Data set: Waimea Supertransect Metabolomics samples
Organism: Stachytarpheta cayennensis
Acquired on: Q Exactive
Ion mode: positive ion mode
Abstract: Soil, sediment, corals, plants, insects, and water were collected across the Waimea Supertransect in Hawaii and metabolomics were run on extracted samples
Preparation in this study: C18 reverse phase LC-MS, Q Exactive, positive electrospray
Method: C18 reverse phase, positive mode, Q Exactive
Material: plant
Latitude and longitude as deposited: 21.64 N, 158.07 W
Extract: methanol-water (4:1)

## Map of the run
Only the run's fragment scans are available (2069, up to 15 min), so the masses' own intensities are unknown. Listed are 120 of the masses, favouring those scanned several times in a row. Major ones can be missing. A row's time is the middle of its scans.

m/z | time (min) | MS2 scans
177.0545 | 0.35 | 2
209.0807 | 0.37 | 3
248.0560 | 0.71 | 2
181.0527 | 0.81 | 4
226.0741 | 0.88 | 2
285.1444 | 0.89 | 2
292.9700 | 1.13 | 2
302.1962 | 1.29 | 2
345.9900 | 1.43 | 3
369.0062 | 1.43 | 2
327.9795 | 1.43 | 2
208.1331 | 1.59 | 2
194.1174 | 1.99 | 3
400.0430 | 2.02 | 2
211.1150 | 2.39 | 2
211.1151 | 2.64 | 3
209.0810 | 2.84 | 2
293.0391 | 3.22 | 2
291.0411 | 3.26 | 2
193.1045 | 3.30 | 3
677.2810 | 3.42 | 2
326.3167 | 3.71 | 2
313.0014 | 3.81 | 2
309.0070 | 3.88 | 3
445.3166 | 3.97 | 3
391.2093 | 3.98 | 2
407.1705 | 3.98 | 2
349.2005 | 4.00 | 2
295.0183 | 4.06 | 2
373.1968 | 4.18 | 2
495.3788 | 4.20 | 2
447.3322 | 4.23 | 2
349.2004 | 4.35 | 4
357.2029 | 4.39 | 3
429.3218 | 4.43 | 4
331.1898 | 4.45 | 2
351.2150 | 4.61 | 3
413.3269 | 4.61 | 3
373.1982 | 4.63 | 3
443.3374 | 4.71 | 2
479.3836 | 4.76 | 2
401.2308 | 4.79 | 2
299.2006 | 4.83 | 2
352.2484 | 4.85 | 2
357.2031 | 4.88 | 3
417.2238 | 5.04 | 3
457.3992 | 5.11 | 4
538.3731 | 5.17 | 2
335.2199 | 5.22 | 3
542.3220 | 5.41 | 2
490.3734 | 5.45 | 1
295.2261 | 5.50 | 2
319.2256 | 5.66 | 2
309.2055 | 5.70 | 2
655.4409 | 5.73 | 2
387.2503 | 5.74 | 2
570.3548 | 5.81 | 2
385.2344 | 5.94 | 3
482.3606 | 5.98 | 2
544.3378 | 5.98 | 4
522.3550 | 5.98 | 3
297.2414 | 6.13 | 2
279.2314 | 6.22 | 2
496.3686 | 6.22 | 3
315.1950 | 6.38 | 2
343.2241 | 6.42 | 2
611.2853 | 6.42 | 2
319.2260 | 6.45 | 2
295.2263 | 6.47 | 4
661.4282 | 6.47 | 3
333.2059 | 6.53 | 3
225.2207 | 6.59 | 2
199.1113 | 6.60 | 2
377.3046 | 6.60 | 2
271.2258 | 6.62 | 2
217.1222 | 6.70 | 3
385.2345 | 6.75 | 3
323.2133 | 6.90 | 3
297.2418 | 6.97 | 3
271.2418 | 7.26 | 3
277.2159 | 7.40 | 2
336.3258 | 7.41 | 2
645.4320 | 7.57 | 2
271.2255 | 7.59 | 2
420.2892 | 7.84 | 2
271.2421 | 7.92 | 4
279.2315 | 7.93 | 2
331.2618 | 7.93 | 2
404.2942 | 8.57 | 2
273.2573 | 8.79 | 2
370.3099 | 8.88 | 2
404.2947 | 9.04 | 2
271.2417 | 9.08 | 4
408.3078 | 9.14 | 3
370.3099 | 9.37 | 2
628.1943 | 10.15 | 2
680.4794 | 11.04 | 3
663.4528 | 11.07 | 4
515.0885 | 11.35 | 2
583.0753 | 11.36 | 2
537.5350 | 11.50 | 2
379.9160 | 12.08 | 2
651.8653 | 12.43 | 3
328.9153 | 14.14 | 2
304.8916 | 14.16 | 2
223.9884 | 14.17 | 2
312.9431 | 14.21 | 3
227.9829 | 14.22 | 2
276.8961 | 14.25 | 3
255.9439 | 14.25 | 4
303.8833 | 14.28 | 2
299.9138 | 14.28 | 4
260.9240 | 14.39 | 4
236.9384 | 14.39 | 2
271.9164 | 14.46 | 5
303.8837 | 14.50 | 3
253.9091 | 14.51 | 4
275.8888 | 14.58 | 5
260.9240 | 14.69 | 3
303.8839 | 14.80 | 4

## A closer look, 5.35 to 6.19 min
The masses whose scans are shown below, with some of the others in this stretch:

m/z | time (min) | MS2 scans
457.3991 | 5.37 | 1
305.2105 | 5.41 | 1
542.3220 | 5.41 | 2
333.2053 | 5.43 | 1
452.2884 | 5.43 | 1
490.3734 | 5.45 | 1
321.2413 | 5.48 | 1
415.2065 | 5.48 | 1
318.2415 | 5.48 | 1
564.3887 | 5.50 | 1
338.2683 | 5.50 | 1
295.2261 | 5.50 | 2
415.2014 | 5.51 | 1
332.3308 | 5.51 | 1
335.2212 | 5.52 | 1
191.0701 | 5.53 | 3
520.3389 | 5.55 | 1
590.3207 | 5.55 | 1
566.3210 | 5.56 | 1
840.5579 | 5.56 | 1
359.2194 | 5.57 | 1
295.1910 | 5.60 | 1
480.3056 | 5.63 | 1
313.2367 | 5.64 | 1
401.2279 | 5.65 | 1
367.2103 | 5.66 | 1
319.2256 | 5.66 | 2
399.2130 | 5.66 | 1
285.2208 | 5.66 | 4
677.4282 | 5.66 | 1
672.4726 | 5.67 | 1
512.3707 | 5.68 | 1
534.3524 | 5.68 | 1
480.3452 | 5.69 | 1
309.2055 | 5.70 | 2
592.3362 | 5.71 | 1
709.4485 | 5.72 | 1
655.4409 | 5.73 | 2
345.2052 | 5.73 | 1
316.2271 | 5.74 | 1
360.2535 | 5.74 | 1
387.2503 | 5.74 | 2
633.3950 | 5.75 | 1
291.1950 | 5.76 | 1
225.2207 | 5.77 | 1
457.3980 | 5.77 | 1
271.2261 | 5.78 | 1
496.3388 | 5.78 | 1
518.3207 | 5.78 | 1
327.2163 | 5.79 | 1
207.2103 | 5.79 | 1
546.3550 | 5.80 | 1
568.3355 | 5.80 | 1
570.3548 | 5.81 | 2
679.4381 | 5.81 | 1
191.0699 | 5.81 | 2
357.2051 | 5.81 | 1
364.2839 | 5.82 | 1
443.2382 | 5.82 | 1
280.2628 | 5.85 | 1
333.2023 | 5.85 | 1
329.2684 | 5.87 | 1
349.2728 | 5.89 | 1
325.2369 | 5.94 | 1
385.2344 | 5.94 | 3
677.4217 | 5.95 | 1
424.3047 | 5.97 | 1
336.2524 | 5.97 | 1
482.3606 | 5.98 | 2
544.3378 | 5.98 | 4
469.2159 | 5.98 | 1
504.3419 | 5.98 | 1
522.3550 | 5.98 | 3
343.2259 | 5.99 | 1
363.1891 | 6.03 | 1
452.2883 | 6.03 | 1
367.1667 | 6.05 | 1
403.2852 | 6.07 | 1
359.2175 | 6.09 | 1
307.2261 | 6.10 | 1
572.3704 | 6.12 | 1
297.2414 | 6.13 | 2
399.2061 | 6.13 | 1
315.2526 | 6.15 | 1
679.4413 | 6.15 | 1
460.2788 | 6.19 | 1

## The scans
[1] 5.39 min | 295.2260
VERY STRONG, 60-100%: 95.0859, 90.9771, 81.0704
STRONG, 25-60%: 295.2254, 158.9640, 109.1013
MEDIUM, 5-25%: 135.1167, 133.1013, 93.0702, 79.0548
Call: The ion is C18H31O3+. (p = 0.99).
Peak formulas, by exact mass: 79.0548: C6H7+; 81.0704: C6H9+; 93.0702: C7H9+; 95.0859: C7H11+; 109.1013: C8H13+; 133.1013: C10H13+; 135.1167: C10H15+; 295.2254: C18H31O3+ precursor

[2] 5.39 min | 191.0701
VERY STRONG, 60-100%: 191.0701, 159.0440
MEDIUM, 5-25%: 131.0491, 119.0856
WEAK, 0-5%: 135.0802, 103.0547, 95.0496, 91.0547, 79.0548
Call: The ion is C11H11O3+. (p = 1.00).
Peak formulas, by exact mass: 95.0496: C6H7O+ (loss of C5H4O2); 103.0547: C8H7+ (loss of C3H4O3); 119.0856: C9H11+ (loss of C2O3); 131.0491: C9H7O+ (loss of C2H4O2); 159.0440: C10H7O2+ (loss of CH4O); 191.0701: C11H11O3+ precursor

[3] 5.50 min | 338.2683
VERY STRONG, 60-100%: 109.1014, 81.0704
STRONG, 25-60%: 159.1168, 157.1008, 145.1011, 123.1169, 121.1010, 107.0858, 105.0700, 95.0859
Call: Ion C20H36NO3+, likely [M+NH4]+ of C20H32O3; structure open. (p = 0.96).
Peak formulas, by exact mass: 81.0704: C6H9+; 95.0859: C7H11+; 105.0700: C8H9+; 107.0858: C8H11+; 109.1014: C8H13+; 121.1010: C9H13+; 123.1169: C9H15+; 145.1011: C11H13+; 157.1008: C12H13+; 159.1168: C12H15+

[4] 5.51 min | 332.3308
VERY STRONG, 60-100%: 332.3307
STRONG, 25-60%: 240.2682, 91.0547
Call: The ion is C23H42N+. (p = 1.00). Class: Benzene and substituted derivatives.
Peak formulas, by exact mass: 91.0547: C7H7+; 240.2682: C16H34N+ (loss of C7H8); 332.3307: C23H42N+ precursor

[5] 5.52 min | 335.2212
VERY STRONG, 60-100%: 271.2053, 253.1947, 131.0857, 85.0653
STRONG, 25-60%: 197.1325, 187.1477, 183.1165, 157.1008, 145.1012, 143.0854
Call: The ion is C20H31O4+. (p = 1.00).
Peak formulas, by exact mass: 85.0653: C5H9O+; 131.0857: C10H11+; 143.0854: C11H11+; 145.1012: C11H13+; 157.1008: C12H13+; 183.1165: C14H15+; 187.1477: C14H19+; 253.1947: C19H25+; 271.2053: C19H27O+ (loss of CH2O2 + H2O)

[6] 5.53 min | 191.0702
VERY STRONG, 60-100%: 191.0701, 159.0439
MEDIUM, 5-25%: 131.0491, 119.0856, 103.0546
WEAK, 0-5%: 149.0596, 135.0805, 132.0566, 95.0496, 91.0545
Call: The ion is C11H11O3+. (p = 1.00).
Peak formulas, by exact mass: 95.0496: C6H7O+ (loss of C5H4O2); 103.0546: C8H7+ (loss of C3H4O3); 119.0856: C9H11+ (loss of C2O3); 131.0491: C9H7O+ (loss of C2H4O2); 159.0439: C10H7O2+ (loss of CH4O); 191.0701: C11H11O3+ precursor

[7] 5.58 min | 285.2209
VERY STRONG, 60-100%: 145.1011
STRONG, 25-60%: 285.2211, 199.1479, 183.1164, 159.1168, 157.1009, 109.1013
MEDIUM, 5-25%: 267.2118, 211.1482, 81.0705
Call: The ion is C20H29O+. (p = 1.00).
Peak formulas, by exact mass: 81.0705: C6H9+; 109.1013: C8H13+; 145.1011: C11H13+; 157.1009: C12H13+; 159.1168: C12H15+; 183.1164: C14H15+; 199.1479: C15H19+ (loss of C5H10O); 211.1482: C16H19+ (loss of C4H10O); 267.2118: C20H27+ (loss of H2O); 285.2211: C20H29O+ precursor

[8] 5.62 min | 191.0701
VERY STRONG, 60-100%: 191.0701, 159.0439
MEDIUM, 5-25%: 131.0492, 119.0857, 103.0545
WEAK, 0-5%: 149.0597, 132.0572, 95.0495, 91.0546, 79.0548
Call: The ion is C11H11O3+. (p = 1.00).
Peak formulas, by exact mass: 95.0495: C6H7O+ (loss of C5H4O2); 103.0545: C8H7+ (loss of C3H4O3); 119.0857: C9H11+ (loss of C2O3); 131.0492: C9H7O+ (loss of C2H4O2); 159.0439: C10H7O2+ (loss of CH4O); 191.0701: C11H11O3+ precursor

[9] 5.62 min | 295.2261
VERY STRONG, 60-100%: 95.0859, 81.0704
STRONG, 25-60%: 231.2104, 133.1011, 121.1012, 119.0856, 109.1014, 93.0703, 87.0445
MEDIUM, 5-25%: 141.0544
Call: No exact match. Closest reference: FA 18:2 ([M+H-H2O]+ 263.2369), shifted by +31.9898 (+O2). (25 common, 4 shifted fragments) Ion formula C18H31O3+. The link is tentative.
Peak formulas, by exact mass: 81.0704: C6H9+; 87.0445: C4H7O2+; 93.0703: C7H9+; 95.0859: C7H11+; 109.1014: C8H13+; 119.0856: C9H11+; 121.1012: C9H13+; 133.1011: C10H13+; 141.0544: C7H9O3+

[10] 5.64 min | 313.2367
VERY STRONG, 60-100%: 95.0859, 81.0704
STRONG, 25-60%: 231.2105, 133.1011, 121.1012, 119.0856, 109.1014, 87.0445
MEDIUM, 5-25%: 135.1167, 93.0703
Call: Level 3: related to the [M+H]+ ion of Nephrosteranic acid, CCCCCCCCCCCC1OC(=O)C(C)C1C(=O)O, with +CH2 (+14.0157 Da). 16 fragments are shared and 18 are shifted. So [M+H]+ of C18H32O4. The scaffold is a hypothesis.
Peak formulas, by exact mass: 81.0704: C6H9+; 93.0703: C7H9+; 95.0859: C7H11+; 109.1014: C8H13+; 119.0856: C9H11+; 121.1012: C9H13+; 133.1011: C10H13+; 135.1167: C10H15+; 231.2105: C17H27+

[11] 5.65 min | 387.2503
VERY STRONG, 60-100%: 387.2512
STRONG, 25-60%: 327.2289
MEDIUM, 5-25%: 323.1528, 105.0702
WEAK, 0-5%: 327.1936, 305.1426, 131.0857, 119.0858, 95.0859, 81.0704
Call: Ion C22H36NaO4+, likely [M+Na]+ of C22H36O4; structure open. (p = 0.97).
Peak formulas, by exact mass: 81.0704: C6H9+; 105.0702: C8H9+; 327.2289: C20H32NaO2+ (loss of C2H4O2); 387.2512: C22H36NaO4+ precursor

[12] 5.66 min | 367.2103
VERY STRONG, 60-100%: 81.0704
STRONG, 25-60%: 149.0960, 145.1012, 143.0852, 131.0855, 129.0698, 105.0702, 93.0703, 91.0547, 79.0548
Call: Ion C20H31O6+, likely [M+H]+ of C20H30O6; structure open. (p = 0.82).
Peak formulas, by exact mass: 79.0548: C6H7+; 81.0704: C6H9+; 91.0547: C7H7+; 93.0703: C7H9+; 105.0702: C8H9+; 129.0698: C10H9+; 131.0855: C10H11+; 143.0852: C11H11+; 145.1012: C11H13+; 149.0960: C10H13O+

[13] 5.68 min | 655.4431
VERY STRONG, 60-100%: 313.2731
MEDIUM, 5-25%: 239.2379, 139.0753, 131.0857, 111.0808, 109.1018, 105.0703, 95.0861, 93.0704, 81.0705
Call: Fragments with one fitting formula: 131.0857 C10H11+, 111.0808 C7H11O+, 109.1018 C8H13+, 105.0703 C8H9+, 95.0861 C7H11+, 93.0704 C7H9+, 81.0705 C6H9+. Tentative formulas, best first: C36H63O10+, score 0.21; C35H64N2O7P+, score 0.20.

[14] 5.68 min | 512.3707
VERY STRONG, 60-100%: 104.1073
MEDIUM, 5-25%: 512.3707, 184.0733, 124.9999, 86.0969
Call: The ion is C25H55NO7P+. (p = 0.99).
Peak formulas, by exact mass: 86.0969: C5H12N+; 104.1073: C5H14NO+; 124.9999: C2H6O4P+; 184.0733: C5H15NO4P+; 512.3707: C25H55NO7P+ precursor

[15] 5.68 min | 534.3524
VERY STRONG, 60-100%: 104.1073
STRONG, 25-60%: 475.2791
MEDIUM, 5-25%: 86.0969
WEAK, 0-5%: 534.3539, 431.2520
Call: Ion C25H54NNaO7P+, likely [M+Na]+ of C25H54NO7P; structure open. (p = 0.99). Class: Glycerophospholipids.
Peak formulas, by exact mass: 86.0969: C5H12N+; 104.1073: C5H14NO+; 475.2791: C22H45NaO7P+ (loss of C3H9N); 534.3539: C25H54NNaO7P+ precursor

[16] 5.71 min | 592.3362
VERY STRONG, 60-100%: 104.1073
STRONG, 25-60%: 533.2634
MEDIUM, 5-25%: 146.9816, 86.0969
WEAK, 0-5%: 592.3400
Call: A weak lead: LPC 22:5, C30H52NO7P, [M+Na]+. (p = 0.57).
Peak formulas, by exact mass: 86.0969: C5H12N+; 104.1073: C5H14NO+; 146.9816: C2H5NaO4P+; 533.2634: C27H43NaO7P+ (loss of C3H9N); 592.3400: C30H52NNaO7P+ precursor

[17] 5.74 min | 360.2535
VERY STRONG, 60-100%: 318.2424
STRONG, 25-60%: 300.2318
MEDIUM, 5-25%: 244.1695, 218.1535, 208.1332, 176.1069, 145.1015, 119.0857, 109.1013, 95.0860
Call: Tentative composition C22H34NO3+. (p = 0.77).
Peak formulas, by exact mass: 95.0860: C7H11+; 109.1013: C8H13+; 119.0857: C9H11+; 145.1015: C11H13+; 176.1069: C11H14NO+; 208.1332: C12H18NO2+; 218.1535: C14H20NO+; 244.1695: C16H22NO+; 300.2318: C20H30NO+ (loss of C2H4O2); 318.2424: C20H32NO2+ (loss of C2H2O)

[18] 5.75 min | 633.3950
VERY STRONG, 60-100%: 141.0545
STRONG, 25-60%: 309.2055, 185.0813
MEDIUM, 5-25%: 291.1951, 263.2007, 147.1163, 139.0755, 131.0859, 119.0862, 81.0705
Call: Fragments with one fitting formula: 141.0545 C7H9O3+, 131.0859 C10H11+, 119.0862 C9H11+, 81.0705 C6H9+. Tentative formulas, best first: C34H58NaO9+, score 0.16.

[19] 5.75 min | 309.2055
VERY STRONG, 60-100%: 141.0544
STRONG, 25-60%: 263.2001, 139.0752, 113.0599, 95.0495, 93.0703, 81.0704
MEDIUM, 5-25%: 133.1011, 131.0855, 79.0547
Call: The ion is C18H29O4+. (p = 0.99).
Peak formulas, by exact mass: 79.0547: C6H7+; 81.0704: C6H9+; 93.0703: C7H9+; 95.0495: C6H7O+; 113.0599: C6H9O2+; 131.0855: C10H11+; 133.1011: C10H13+; 139.0752: C8H11O2+; 141.0544: C7H9O3+; 263.2001: C17H27O2+ (loss of CH2O2)

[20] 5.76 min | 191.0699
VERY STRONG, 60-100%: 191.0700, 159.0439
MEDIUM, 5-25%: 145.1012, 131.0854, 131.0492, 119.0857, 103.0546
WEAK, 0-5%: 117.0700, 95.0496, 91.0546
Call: The ion is C11H11O3+. (p = 1.00).
Peak formulas, by exact mass: 103.0546: C8H7+ (loss of C3H4O3); 119.0857: C9H11+ (loss of C2O3); 131.0492: C9H7O+ (loss of C2H4O2); 159.0439: C10H7O2+ (loss of CH4O); 191.0700: C11H11O3+ precursor

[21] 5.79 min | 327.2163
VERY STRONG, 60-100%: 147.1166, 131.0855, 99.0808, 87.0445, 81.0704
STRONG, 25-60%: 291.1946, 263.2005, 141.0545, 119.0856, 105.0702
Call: Tentative composition C18H31O5+. (p = 0.88).
Peak formulas, by exact mass: 81.0704: C6H9+; 87.0445: C4H7O2+; 99.0808: C6H11O+; 105.0702: C8H9+; 119.0856: C9H11+; 131.0855: C10H11+; 141.0545: C7H9O3+; 147.1166: C11H15+; 263.2005: C17H27O2+ (loss of CH2O2 + H2O)

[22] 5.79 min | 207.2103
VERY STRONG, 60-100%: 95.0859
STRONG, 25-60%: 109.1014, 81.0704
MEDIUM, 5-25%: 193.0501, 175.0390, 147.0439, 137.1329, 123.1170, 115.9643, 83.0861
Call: The ion is C15H27+. (p = 0.99).
Peak formulas, by exact mass: 81.0704: C6H9+; 83.0861: C6H11+; 95.0859: C7H11+; 109.1014: C8H13+ (loss of C7H14); 123.1170: C9H15+ (loss of C6H12); 137.1329: C10H17+ (loss of C5H10)

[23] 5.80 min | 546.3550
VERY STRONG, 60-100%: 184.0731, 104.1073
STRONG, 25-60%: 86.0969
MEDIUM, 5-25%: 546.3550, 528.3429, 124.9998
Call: LPC 20:3, C28H52NO7P, [M+H]+; lysophosphatidylcholine by its class-specific fragments.
Peak formulas, by exact mass: 86.0969: C5H12N+; 104.1073: C5H14NO+; 124.9998: C2H6O4P+; 184.0731: C5H15NO4P+; 546.3550: C28H53NO7P+ precursor

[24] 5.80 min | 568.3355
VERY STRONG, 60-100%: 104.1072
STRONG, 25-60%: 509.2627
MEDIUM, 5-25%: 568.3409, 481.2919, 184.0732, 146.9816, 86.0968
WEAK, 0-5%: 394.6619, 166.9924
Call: Appears at about the same time as scan 23, and together they fit one molecule, C28H52NO7P, as [M+H]+ there and [M+Na]+ here. So this ion is probably C28H52NNaO7P+.
Peak formulas, by exact mass: 86.0968: C5H12N+; 104.1072: C5H14NO+; 146.9816: C2H5NaO4P+; 509.2627: C25H43NaO7P+ (loss of C3H9N); 568.3409: C28H52NNaO7P+ precursor

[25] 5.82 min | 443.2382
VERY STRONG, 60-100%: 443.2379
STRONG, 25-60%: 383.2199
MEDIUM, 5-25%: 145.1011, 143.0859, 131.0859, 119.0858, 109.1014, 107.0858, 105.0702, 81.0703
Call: Fragments with one fitting formula: 145.1011 C11H13+, 143.0859 C11H11+, 131.0859 C10H11+, 119.0858 C9H11+, 109.1014 C8H13+, 107.0858 C8H11+, 105.0702 C8H9+, 81.0703 C6H9+. Tentative formulas, best first: C19H40O9P+, score 0.14.

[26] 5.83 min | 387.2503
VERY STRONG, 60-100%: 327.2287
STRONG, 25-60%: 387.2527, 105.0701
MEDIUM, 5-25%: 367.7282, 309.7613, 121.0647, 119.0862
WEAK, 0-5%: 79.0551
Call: The ion is C22H36NaO4+. (p = 0.94).
Possible structures for C22H36O4 [M+Na]+ (probability): CC(=O)OCC(=CCCC(=CCO)CO)CCC=C(C)CCC=C(C)C 11%; other 89%
Peak formulas, by exact mass: 79.0551: C6H7+; 105.0701: C8H9+; 119.0862: C9H11+; 121.0647: C8H9O+; 327.2287: C20H32NaO2+ (loss of C2H4O2); 387.2527: C22H36NaO4+ precursor

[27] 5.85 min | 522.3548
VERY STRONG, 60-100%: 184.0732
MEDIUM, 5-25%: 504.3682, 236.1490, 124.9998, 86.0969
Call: [M+H]+ of LPC 18:1, C26H52NO7P (rule-based lipid annotation).
Peak formulas, by exact mass: 86.0969: C5H12N+; 124.9998: C2H6O4P+; 184.0732: C5H15NO4P+

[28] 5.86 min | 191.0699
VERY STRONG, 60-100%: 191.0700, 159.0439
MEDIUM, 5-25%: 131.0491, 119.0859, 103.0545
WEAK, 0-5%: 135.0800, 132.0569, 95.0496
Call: The ion is C11H11O3+. (p = 1.00).
Peak formulas, by exact mass: 95.0496: C6H7O+ (loss of C5H4O2); 103.0545: C8H7+ (loss of C3H4O3); 119.0859: C9H11+ (loss of C2O3); 131.0491: C9H7O+ (loss of C2H4O2); 159.0439: C10H7O2+ (loss of CH4O); 191.0700: C11H11O3+ precursor

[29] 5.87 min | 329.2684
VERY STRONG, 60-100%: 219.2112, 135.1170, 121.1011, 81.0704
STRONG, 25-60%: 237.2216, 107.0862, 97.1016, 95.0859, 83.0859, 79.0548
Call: The ion is C19H37O4+. (p = 1.00). Class: Glycerolipids.
Peak formulas, by exact mass: 79.0548: C6H7+; 81.0704: C6H9+; 83.0859: C6H11+; 95.0859: C7H11+; 97.1016: C7H13+; 107.0862: C8H11+; 121.1011: C9H13+; 135.1170: C10H15+; 219.2112: C16H27+; 237.2216: C16H29O+ (loss of C3H8O3)

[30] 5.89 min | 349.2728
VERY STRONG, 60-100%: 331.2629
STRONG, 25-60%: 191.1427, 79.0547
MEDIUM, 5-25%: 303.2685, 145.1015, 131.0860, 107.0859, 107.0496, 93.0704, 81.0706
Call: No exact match. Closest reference: 8-[3-oxo-2-[(E)-pent-2-enyl]cyclopenten-1-yl]octanoic acid, CCC=CCC1=C(CCCCCCCC(=O)O)CCC1=O ([M+H]+ 293.2111), shifted by +56.0626 (+C4H8). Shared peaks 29, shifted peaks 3. Likely C22H36O3, observed as [M+H]+. Treat the relationship as a lead only.
Peak formulas, by exact mass: 79.0547: C6H7+; 81.0706: C6H9+; 93.0704: C7H9+; 107.0496: C7H7O+; 107.0859: C8H11+; 131.0860: C10H11+; 145.1015: C11H13+; 191.1427: C13H19O+; 303.2685: C21H35O+ (loss of CH2O2); 331.2629: C22H35O2+ (loss of H2O)

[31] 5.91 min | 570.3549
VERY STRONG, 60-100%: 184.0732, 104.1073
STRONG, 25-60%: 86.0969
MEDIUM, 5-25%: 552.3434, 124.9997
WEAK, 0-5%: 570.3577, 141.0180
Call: Level 3: LPC 22:5 | C30H52NO7P | [M+H]+.
Peak formulas, by exact mass: 86.0969: C5H12N+; 104.1073: C5H14NO+; 124.9997: C2H6O4P+; 184.0732: C5H15NO4P+; 552.3434: C30H51NO6P+ (loss of H2O); 570.3577: C30H53NO7P+ precursor

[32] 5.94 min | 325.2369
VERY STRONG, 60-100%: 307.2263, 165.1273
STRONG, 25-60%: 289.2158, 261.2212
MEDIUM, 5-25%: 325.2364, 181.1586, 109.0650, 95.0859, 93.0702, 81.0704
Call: Ion C19H33O4+, likely [M+H]+ of C19H32O4; structure open. (p = 0.94).
Peak formulas, by exact mass: 81.0704: C6H9+; 93.0702: C7H9+; 95.0859: C7H11+; 109.0650: C7H9O+; 165.1273: C11H17O+; 181.1586: C12H21O+; 261.2212: C18H29O+ (loss of CH2O2 + H2O); 289.2158: C19H29O2+ (loss of 2 H2O); 307.2263: C19H31O3+ (loss of H2O); 325.2364: C19H33O4+ precursor

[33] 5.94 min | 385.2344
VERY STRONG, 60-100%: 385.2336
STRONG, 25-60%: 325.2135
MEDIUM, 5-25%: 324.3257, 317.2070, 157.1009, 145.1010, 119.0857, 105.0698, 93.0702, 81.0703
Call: Ion C22H34NaO4+, likely [M+Na]+ of C22H34O4; structure open. (p = 0.97).
Possible structures for C22H34O4 [M+Na]+ (probability): Rotundifuran, CC(=O)OC1CC(C)C(O)(CCc2ccoc2)C2(C)CCCC(C)(C)C12 11%; CC(=O)OCC1C(C=O)=CCC=C(C)CC(O)C1C(C)CCC=C(C)C 3%; other 86%
Peak formulas, by exact mass: 81.0703: C6H9+; 93.0702: C7H9+; 105.0698: C8H9+; 119.0857: C9H11+; 145.1010: C11H13+; 157.1009: C12H13+; 325.2135: C20H30NaO2+ (loss of C2H4O2); 385.2336: C22H34NaO4+ precursor

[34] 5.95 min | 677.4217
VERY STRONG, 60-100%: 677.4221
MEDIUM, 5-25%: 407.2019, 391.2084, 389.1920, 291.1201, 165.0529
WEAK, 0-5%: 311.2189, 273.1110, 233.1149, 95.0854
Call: Ion C36H62NaO10+, likely [M+Na]+ of C36H62O10; structure open. (p = 0.79).
Peak formulas, by exact mass: 95.0854: C7H11+; 165.0529: C7H10NaO3+; 233.1149: C12H18NaO3+; 273.1110: C14H18NaO4+; 291.1201: C14H20NaO5+; 311.2189: C16H32NaO4+; 391.2084: C20H32NaO6+; 677.4221: C36H62NaO10+ precursor

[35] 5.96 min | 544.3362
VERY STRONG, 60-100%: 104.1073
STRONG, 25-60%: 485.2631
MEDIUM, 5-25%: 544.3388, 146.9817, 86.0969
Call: Comes out with scan 27, and the two masses fit one molecule, C26H52NO7P, as [M+H]+ there and [M+Na]+ here. [M+Na]+ of LPC 18:1, C26H52NO7P; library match, given at the level the spectrum supports.
Peak formulas, by exact mass: 86.0969: C5H12N+; 104.1073: C5H14NO+; 146.9817: C2H5NaO4P+; 485.2631: C23H43NaO7P+ (loss of C3H9N); 544.3388: C26H52NNaO7P+ precursor

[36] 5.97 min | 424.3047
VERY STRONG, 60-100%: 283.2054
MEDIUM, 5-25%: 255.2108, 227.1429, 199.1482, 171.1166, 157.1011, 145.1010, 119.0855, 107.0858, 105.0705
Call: Ion C24H42NO5+, likely [M+NH4]+ of C24H38O5; structure open. Much of the strong signal is not assigned to this ion.

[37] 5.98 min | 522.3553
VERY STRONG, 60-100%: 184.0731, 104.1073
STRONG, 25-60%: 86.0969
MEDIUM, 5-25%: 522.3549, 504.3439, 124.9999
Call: Lipid: LPC 18:1 (C26H52NO7P, [M+H]+). Double-bond position and branching are not determined.
Peak formulas, by exact mass: 86.0969: C5H12N+; 104.1073: C5H14NO+; 124.9999: C2H6O4P+; 184.0731: C5H15NO4P+; 504.3439: C26H51NO6P+ (loss of H2O); 522.3549: C26H53NO7P+ precursor

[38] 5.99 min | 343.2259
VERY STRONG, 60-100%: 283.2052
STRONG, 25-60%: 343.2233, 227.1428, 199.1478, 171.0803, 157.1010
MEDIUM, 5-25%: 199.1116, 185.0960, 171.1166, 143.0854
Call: The ion is C22H31O3+. (p = 1.00).
Peak formulas, by exact mass: 143.0854: C11H11+; 157.1010: C12H13+; 171.0803: C12H11O+; 171.1166: C13H15+; 185.0960: C13H13O+; 199.1116: C14H15O+; 199.1478: C15H19+; 227.1428: C16H19O+; 283.2052: C20H27O+ (loss of C2H4O2); 343.2233: C22H31O3+ precursor

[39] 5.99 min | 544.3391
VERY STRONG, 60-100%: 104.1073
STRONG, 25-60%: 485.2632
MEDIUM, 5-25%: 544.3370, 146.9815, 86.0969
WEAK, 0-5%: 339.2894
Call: Appears at about the same time as scan 27, and the two masses fit one molecule, C26H52NO7P, as [M+H]+ there and [M+Na]+ here. LPC 18:1, C26H52NO7P, [M+Na]+ (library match).
Peak formulas, by exact mass: 86.0969: C5H12N+; 104.1073: C5H14NO+; 146.9815: C2H5NaO4P+; 339.2894: C21H39O3+; 485.2632: C23H43NaO7P+ (loss of C3H9N); 544.3370: C26H52NNaO7P+ precursor

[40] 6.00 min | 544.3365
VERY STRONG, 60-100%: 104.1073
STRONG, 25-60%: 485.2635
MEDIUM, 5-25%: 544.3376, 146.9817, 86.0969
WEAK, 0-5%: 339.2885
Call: Elutes with scan 27, and together they fit one molecule, C26H52NO7P, as [M+H]+ there and [M+Na]+ here. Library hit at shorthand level: LPC 18:1 | C26H52NO7P | [M+Na]+.
Peak formulas, by exact mass: 86.0969: C5H12N+; 104.1073: C5H14NO+; 146.9817: C2H5NaO4P+; 485.2635: C23H43NaO7P+ (loss of C3H9N); 544.3376: C26H52NNaO7P+ precursor

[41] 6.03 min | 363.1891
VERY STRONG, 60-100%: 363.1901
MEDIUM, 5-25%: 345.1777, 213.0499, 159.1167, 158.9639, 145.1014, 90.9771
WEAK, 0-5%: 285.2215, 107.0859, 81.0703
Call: Fragments with one fitting formula: 159.1167 C12H15+, 145.1014 C11H13+, 107.0859 C8H11+, 81.0703 C6H9+.

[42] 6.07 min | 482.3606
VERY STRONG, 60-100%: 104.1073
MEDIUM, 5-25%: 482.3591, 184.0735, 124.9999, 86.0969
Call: Likely the lipid LPC O-16:0 (C24H52NO6P, [M+H]+). (p = 0.84).
Peak formulas, by exact mass: 86.0969: C5H12N+; 104.1073: C5H14NO+; 124.9999: C2H6O4P+; 184.0735: C5H15NO4P+; 482.3591: C24H53NO6P+ precursor

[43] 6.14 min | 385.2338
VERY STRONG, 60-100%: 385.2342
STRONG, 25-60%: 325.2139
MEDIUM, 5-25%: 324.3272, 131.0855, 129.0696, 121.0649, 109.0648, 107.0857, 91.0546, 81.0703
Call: Tentative composition C22H34NaO4+. (p = 0.86).
Possible structures for C22H34O4 [M+Na]+ (probability): Rotundifuran, CC(=O)OC1CC(C)C(O)(CCc2ccoc2)C2(C)CCCC(C)(C)C12 15%; other 85%
Peak formulas, by exact mass: 81.0703: C6H9+; 91.0546: C7H7+; 107.0857: C8H11+; 109.0648: C7H9O+; 121.0649: C8H9O+; 129.0696: C10H9+; 131.0855: C10H11+; 325.2139: C20H30NaO2+ (loss of C2H4O2); 385.2342: C22H34NaO4+ precursor

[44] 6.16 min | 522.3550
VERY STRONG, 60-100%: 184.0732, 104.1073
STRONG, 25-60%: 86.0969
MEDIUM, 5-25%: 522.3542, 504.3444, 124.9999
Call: lysophosphatidylcholine; LPC 18:1; C26H52NO7P; [M+H]+. The chain is known only by its carbons and double bonds.
Peak formulas, by exact mass: 86.0969: C5H12N+; 104.1073: C5H14NO+; 124.9999: C2H6O4P+; 184.0732: C5H15NO4P+; 504.3444: C26H51NO6P+ (loss of H2O); 522.3542: C26H53NO7P+ precursor

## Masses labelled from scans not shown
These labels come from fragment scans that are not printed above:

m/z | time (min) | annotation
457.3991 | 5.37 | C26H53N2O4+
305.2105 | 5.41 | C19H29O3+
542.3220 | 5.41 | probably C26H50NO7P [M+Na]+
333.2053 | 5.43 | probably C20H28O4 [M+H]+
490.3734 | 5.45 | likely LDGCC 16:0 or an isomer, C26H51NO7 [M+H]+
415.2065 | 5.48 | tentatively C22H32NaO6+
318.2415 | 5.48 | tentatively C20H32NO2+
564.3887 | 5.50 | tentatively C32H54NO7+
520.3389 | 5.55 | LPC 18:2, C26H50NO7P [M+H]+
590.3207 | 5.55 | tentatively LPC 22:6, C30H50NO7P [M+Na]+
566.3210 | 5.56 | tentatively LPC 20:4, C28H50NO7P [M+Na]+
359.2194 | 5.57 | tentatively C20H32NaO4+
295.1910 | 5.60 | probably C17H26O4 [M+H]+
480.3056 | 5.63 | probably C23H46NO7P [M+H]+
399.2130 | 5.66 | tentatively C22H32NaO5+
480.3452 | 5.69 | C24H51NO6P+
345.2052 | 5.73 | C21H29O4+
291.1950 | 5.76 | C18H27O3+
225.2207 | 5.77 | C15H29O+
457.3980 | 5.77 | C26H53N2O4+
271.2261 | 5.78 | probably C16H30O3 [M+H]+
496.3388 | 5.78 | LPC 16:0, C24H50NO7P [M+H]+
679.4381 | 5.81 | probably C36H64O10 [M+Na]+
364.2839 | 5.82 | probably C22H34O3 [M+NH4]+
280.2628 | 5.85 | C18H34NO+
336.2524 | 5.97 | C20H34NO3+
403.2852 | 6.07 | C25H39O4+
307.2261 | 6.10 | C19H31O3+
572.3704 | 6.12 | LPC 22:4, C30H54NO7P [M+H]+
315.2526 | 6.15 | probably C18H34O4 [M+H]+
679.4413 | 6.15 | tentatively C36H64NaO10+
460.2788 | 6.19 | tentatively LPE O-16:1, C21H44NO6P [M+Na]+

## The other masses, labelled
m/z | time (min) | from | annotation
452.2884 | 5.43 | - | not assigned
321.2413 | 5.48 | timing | probably [M+H]+ of the molecule that gives 338.2683 (C20H32O3)
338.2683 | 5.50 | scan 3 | probably C20H32O3 [M+NH4]+
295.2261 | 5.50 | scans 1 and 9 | C18H31O3+
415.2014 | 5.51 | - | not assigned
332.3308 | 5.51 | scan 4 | C23H42N+
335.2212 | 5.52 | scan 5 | C20H31O4+
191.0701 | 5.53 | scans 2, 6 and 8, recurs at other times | C11H11O3+ (perhaps background, or a peak's tail)
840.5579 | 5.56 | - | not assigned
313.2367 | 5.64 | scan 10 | probably C18H32O4 [M+H]+
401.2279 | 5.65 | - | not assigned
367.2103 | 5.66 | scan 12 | probably C20H30O6 [M+H]+
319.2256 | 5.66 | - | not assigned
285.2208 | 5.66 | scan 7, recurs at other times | C20H29O+ (perhaps background, or a peak's tail)
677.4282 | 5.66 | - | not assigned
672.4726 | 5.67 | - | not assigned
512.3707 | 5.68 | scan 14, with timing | probably [M+H]+ of the molecule that gives 534.3524 (C25H54NO7P)
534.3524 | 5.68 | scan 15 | probably C25H54NO7P [M+Na]+
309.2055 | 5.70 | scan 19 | C18H29O4+
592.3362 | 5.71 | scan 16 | tentatively LPC 22:5, C30H52NO7P [M+Na]+
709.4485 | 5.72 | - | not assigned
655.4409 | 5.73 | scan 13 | not assigned
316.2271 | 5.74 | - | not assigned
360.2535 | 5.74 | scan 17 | tentatively C22H34NO3+
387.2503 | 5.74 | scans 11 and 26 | probably C22H36O4 [M+Na]+
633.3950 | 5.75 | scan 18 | not assigned
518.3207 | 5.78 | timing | probably [M+Na]+ of the molecule that gives 496.3388 (LPC 16:0)
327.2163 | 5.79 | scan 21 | tentatively C18H31O5+
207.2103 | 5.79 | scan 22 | C15H27+
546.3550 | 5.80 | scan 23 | LPC 20:3, C28H52NO7P [M+H]+
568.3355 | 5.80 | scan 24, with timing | probably [M+Na]+ of the molecule that gives 546.3550 (LPC 20:3)
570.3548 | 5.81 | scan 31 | LPC 22:5, C30H52NO7P [M+H]+
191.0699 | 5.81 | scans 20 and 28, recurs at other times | C11H11O3+ (perhaps background, or a peak's tail)
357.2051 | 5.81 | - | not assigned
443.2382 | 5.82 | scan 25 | not assigned
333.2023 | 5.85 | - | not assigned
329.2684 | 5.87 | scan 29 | C19H37O4+
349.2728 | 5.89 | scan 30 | probably C22H36O3 [M+H]+
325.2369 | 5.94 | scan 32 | probably C19H32O4 [M+H]+
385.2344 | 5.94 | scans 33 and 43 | probably C22H34O4 [M+Na]+
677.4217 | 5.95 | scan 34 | probably C36H62O10 [M+Na]+
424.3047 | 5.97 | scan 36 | probably C24H38O5 [M+NH4]+ (the spectrum may be mixed)
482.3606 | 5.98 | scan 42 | likely LPC O-16:0, C24H52NO6P [M+H]+
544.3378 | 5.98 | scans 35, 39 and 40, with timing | probably [M+Na]+ of the molecule that gives 522.3550 (LPC 18:1)
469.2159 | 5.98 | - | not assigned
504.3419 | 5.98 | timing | probably [M+Na]+ of the molecule that gives 482.3606 (likely LPC O-16:0)
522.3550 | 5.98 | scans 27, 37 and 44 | LPC 18:1, C26H52NO7P [M+H]+
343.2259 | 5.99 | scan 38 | C22H31O3+
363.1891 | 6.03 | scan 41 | not assigned
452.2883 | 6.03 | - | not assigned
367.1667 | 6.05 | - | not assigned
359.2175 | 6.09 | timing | probably [M+2Na-H]+ of the molecule that gives 315.2526 (C18H34O4)
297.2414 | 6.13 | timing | probably [M+H-H2O]+ of the molecule that gives 315.2526 (C18H34O4)
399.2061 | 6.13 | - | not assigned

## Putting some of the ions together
- At 5.50 min, 2 masses probably come from one molecule, C20H32O3: 338.2683 [M+NH4]+ and 321.2413 [M+H]+.
- At 5.68 min, 2 masses probably come from one molecule, C25H54NO7P: 534.3524 [M+Na]+ and 512.3707 [M+H]+.
- At 5.78 min, 2 masses probably come from one molecule, LPC 16:0 (C24H50NO7P): 496.3388 [M+H]+ and 518.3207 [M+Na]+.
- At 5.80 min, 2 masses probably come from one molecule, LPC 20:3 (C28H52NO7P): 546.3550 [M+H]+ and 568.3355 [M+Na]+.
- At 5.98 min, 2 masses probably come from one molecule, likely LPC O-16:0 (C24H52NO6P): 482.3606 [M+H]+ and 504.3419 [M+Na]+.
- At 5.98 min, 2 masses probably come from one molecule, LPC 18:1 (C26H52NO7P): 522.3550 [M+H]+ and 544.3378 [M+Na]+.
- At 6.15 min, 3 masses probably come from one molecule, C18H34O4: 315.2526 [M+H]+, 297.2414 [M+H-H2O]+ and 359.2175 [M+2Na-H]+.